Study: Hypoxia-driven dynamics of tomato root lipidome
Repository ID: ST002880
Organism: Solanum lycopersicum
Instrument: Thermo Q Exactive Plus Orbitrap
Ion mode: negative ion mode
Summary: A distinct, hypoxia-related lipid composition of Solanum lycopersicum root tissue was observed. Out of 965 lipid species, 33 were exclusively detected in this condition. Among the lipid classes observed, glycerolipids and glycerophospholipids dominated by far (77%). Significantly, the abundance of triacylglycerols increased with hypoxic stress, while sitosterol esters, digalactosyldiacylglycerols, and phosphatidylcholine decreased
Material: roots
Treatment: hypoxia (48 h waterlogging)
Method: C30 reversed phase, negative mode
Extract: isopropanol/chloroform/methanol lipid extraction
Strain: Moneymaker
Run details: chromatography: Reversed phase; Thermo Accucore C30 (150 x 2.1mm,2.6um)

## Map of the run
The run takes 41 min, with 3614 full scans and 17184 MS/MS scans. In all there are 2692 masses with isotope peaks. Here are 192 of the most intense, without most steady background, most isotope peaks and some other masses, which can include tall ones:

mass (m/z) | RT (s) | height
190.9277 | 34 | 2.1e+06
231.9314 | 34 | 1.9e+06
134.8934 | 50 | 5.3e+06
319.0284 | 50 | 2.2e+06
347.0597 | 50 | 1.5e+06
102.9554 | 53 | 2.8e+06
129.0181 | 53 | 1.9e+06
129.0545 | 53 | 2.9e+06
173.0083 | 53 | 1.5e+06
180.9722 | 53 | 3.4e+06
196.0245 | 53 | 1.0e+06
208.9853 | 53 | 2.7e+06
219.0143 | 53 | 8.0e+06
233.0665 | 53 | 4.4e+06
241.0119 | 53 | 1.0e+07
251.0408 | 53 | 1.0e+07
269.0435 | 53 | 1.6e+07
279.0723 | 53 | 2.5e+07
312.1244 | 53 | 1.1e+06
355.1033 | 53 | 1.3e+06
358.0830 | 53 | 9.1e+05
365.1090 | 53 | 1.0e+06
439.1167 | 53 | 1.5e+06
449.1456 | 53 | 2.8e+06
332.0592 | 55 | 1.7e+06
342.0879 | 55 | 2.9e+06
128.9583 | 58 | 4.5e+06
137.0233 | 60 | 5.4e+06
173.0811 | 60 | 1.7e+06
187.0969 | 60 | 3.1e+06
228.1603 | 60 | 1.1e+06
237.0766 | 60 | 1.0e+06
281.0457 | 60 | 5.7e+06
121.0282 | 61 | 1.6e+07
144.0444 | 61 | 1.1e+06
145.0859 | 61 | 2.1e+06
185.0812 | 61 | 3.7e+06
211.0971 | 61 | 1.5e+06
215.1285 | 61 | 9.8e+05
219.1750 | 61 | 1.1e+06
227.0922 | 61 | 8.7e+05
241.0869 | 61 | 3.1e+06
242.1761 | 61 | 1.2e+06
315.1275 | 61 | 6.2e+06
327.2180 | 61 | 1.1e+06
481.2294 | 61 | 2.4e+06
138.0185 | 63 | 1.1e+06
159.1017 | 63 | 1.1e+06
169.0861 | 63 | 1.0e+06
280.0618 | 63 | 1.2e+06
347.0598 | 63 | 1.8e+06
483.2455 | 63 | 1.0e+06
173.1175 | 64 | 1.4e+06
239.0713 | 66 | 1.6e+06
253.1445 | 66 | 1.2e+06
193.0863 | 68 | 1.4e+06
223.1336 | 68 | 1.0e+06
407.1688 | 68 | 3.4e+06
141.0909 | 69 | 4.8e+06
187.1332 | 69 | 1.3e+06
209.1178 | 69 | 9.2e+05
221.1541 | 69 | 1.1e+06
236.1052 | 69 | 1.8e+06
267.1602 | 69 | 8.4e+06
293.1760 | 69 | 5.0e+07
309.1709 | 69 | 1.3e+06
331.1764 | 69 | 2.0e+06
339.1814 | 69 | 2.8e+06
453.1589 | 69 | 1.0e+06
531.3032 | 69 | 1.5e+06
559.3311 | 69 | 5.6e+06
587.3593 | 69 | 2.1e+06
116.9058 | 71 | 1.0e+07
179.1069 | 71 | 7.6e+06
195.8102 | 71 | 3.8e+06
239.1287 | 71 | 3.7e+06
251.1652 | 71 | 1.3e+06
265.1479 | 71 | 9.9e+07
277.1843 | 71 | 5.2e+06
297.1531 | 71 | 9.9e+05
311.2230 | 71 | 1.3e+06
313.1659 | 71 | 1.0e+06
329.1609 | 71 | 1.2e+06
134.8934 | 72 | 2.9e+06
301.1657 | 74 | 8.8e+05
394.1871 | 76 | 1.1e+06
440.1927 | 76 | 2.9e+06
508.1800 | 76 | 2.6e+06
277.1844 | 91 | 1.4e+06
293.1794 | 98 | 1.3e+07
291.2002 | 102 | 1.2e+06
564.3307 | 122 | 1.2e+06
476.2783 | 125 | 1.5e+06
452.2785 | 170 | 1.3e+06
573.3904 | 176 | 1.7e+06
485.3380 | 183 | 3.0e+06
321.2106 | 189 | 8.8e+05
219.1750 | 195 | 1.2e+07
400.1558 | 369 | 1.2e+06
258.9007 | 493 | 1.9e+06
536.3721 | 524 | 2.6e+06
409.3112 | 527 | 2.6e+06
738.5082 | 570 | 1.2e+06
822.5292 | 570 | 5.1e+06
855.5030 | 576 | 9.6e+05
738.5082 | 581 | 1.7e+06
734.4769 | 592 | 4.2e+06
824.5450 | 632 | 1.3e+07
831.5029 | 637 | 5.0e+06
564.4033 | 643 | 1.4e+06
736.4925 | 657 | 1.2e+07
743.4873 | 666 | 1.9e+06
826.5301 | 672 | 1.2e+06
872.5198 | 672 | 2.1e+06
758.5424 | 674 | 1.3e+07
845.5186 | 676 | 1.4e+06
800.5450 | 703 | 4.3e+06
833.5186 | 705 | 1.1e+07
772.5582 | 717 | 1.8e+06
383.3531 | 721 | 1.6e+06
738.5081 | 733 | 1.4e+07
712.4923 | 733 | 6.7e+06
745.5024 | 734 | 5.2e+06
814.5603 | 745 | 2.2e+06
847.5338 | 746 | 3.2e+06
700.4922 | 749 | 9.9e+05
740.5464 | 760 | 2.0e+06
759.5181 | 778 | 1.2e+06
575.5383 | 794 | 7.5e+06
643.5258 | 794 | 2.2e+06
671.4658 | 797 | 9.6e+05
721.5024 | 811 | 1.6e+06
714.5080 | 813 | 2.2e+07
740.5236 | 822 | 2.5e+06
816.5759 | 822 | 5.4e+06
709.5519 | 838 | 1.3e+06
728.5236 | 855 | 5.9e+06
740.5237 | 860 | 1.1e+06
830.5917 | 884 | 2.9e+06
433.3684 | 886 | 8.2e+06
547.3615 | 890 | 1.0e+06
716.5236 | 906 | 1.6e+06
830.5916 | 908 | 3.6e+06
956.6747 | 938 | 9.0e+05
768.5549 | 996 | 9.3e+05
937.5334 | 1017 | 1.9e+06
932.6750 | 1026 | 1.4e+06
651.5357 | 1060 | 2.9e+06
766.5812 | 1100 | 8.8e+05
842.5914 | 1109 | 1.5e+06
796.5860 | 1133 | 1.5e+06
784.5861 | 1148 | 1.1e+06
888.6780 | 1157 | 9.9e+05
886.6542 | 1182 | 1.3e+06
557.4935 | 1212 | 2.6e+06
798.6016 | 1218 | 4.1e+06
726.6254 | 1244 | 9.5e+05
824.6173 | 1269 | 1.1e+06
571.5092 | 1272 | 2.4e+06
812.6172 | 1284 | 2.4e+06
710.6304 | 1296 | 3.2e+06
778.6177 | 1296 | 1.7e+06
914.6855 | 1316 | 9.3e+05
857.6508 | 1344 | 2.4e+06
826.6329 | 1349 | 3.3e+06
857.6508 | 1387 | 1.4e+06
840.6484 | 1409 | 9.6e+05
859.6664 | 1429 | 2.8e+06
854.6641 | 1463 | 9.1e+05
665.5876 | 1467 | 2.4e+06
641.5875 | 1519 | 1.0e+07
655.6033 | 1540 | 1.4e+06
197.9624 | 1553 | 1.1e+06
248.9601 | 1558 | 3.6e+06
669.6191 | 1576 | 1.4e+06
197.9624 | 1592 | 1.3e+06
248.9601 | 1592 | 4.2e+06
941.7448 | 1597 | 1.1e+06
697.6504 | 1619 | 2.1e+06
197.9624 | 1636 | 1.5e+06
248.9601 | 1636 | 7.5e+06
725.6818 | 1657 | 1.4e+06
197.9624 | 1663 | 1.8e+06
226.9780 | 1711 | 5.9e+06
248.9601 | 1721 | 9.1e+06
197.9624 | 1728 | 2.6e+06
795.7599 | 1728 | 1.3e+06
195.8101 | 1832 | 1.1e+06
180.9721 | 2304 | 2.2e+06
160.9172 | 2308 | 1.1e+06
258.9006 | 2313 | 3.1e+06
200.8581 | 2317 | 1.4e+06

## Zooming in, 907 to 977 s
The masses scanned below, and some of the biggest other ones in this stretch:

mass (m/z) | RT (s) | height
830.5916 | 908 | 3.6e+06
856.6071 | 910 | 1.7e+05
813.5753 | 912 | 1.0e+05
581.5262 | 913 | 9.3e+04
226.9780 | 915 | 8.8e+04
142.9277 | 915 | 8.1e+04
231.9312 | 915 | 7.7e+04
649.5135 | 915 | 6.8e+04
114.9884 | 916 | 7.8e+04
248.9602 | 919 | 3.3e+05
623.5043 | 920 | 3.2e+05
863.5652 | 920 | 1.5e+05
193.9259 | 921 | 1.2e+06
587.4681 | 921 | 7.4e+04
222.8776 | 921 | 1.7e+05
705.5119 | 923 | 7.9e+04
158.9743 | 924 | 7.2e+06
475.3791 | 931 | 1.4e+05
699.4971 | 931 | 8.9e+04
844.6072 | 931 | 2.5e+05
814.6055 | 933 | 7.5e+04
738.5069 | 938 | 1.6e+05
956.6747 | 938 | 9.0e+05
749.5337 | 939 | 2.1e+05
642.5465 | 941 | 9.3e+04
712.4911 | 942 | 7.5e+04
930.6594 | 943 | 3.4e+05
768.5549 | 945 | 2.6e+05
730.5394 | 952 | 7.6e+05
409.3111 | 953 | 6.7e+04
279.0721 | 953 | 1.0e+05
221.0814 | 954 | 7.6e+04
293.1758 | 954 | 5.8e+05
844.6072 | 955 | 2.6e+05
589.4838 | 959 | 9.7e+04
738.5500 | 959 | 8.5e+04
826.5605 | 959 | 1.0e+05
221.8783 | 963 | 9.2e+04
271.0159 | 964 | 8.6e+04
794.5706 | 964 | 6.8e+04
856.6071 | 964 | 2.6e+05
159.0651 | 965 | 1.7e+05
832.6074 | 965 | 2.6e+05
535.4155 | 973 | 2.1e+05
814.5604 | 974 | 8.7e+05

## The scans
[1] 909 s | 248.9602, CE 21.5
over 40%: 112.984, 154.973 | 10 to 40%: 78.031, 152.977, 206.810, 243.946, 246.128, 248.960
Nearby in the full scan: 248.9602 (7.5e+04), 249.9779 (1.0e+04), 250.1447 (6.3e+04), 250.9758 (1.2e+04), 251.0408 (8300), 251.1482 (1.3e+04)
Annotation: Likely inorganic or metal-containing ion.

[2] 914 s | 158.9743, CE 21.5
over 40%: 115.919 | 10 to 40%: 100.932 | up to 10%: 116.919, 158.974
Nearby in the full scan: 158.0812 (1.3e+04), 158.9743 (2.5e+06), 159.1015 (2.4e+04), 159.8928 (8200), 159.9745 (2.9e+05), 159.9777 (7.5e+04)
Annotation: Likely inorganic or metal-containing ion.

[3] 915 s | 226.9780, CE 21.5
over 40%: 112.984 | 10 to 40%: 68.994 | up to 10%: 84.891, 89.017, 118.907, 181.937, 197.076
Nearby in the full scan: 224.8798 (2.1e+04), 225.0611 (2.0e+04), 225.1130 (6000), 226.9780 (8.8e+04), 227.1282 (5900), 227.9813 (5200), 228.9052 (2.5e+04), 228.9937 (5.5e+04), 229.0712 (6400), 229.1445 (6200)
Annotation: Likely inorganic or metal-containing ion.

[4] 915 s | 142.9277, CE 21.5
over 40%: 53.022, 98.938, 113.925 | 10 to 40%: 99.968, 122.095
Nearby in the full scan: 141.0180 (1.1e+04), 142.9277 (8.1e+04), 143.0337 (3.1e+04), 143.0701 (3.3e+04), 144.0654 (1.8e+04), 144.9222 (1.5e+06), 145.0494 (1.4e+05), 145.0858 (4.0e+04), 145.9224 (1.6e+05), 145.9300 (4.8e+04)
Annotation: Likely inorganic or metal-containing ion.

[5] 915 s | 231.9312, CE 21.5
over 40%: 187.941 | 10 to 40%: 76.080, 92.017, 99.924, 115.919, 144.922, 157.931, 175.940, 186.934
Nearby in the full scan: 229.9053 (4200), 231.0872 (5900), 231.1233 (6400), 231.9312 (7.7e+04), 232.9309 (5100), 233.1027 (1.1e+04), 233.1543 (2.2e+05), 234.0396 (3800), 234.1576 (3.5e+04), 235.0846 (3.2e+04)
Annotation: Likely inorganic or metal-containing ion.

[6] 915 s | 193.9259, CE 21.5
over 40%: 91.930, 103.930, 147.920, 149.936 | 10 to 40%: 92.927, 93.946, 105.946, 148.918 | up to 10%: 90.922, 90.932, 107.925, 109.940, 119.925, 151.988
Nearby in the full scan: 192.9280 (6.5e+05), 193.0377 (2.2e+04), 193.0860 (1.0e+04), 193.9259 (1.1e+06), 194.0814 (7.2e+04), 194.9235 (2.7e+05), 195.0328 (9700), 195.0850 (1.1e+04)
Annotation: Likely inorganic or metal-containing ion.

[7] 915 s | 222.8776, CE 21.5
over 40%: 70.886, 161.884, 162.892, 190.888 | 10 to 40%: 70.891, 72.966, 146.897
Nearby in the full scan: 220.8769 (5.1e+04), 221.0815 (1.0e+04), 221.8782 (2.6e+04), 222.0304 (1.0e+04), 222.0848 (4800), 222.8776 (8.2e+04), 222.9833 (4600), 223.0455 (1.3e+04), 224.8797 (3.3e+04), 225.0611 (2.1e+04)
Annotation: Likely inorganic or metal-containing ion.

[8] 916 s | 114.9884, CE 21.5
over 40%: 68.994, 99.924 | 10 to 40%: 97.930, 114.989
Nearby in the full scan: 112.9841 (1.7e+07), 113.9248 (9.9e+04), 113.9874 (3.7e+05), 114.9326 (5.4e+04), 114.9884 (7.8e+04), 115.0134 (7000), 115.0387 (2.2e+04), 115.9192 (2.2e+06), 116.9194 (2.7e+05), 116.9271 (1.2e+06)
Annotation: Likely inorganic or metal-containing ion. This scan alone may not settle the call. The spectrum may be mixed.

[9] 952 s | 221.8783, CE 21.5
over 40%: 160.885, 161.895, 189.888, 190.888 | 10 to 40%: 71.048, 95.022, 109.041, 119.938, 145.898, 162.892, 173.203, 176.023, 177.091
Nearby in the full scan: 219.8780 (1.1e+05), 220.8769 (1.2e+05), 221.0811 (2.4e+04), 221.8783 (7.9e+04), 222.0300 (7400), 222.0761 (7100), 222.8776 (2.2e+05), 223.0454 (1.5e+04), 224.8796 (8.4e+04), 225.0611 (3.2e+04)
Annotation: Likely inorganic or metal-containing ion.

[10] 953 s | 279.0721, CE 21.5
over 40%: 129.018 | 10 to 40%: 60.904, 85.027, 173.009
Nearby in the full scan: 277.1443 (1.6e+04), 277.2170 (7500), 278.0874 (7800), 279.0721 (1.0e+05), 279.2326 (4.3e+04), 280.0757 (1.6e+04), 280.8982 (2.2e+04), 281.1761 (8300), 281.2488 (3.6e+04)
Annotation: Best ion formula, uncertain: C10H15O9-.

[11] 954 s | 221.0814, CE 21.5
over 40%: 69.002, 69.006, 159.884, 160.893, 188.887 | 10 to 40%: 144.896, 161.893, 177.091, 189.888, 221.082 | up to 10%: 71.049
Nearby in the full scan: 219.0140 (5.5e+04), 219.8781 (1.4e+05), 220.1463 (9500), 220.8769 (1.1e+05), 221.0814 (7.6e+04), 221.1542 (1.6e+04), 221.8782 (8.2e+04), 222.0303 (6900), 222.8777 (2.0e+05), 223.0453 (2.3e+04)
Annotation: Best ion formula, uncertain: C12H13O4-. Some main peaks are unassigned, so the spectrum may be mixed. The spectrum may be mixed.

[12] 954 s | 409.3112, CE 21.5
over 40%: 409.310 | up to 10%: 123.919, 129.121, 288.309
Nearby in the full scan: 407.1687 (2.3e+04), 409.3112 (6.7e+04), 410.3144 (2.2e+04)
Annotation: Best ion formula, uncertain: C28H41O2-.

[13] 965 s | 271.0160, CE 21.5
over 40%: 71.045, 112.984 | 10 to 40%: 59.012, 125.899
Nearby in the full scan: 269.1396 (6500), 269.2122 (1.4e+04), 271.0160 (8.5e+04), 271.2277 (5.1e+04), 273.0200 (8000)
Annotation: Likely inorganic or metal-containing ion. This scan alone may not settle the call.

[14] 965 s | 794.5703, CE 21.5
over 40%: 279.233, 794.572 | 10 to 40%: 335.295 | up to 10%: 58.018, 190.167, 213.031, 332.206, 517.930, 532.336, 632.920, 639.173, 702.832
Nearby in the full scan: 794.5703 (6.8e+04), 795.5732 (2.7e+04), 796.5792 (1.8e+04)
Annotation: Probably PE 40:4, C45H82NO8P, as [M-H]-. This scan alone may not settle the call.
Peaks:
  279.233 C18H31O2-
  335.295 C22H39O2-
  794.572 C45H81NO8P- precursor

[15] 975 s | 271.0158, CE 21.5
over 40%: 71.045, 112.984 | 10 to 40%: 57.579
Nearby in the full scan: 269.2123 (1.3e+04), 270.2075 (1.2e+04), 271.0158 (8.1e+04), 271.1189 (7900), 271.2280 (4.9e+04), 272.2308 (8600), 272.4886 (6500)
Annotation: Likely inorganic or metal-containing ion. This scan alone may not settle the call.

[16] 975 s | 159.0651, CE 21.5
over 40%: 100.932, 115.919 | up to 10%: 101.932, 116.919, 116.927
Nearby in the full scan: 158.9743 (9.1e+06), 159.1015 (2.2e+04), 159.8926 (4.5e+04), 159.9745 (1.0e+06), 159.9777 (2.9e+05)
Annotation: Likely inorganic or metal-containing ion. The spectrum may be mixed.

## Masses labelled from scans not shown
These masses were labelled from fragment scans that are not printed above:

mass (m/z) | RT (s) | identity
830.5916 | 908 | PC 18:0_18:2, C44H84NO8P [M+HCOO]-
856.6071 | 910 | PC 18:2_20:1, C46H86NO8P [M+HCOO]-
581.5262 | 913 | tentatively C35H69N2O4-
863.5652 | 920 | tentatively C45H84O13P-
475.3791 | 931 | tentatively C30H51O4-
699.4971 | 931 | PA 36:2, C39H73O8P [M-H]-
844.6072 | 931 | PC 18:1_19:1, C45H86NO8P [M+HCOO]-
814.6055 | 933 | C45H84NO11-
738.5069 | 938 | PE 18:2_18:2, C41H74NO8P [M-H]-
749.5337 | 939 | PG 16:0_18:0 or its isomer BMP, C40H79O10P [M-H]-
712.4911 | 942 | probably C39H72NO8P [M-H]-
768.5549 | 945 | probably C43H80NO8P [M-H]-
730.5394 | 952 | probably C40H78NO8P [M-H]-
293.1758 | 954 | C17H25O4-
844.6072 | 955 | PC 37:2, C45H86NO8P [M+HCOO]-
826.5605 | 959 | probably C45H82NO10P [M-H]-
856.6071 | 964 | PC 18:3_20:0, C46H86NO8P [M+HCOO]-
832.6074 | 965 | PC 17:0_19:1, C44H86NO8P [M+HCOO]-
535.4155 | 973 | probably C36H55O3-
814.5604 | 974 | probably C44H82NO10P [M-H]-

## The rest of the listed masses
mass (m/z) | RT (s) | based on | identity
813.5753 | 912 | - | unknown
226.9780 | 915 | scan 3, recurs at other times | probably an inorganic or metal-containing ion (perhaps background, or a peak's tail)
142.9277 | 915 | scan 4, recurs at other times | probably an inorganic or metal-containing ion (perhaps background, or a peak's tail)
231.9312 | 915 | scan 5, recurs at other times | probably an inorganic or metal-containing ion (perhaps background, or a peak's tail)
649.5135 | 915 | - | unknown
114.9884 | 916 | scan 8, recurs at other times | probably an inorganic or metal-containing ion (perhaps background, or a peak's tail)
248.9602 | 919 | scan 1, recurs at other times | probably an inorganic or metal-containing ion (perhaps background, or a peak's tail)
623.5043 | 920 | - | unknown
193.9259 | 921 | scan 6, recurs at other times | probably an inorganic or metal-containing ion (perhaps background, or a peak's tail)
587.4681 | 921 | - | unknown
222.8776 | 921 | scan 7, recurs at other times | probably an inorganic or metal-containing ion (perhaps background, or a peak's tail)
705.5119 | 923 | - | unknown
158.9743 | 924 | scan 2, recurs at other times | probably an inorganic or metal-containing ion (perhaps background, or a peak's tail)
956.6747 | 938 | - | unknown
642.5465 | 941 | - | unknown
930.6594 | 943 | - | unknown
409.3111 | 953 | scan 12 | tentatively C28H41O2-
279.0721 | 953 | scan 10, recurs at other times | tentatively C10H15O9- (perhaps background, or a peak's tail)
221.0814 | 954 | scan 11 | tentatively C12H13O4- (the spectrum may be mixed)
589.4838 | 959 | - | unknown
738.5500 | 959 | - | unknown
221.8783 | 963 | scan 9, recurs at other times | probably an inorganic or metal-containing ion (perhaps background, or a peak's tail)
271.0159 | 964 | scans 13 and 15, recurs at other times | probably an inorganic or metal-containing ion (perhaps background, or a peak's tail)
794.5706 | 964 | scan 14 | likely PE 40:4, C45H82NO8P [M-H]-
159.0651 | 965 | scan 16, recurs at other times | probably an inorganic or metal-containing ion (perhaps background, or a peak's tail)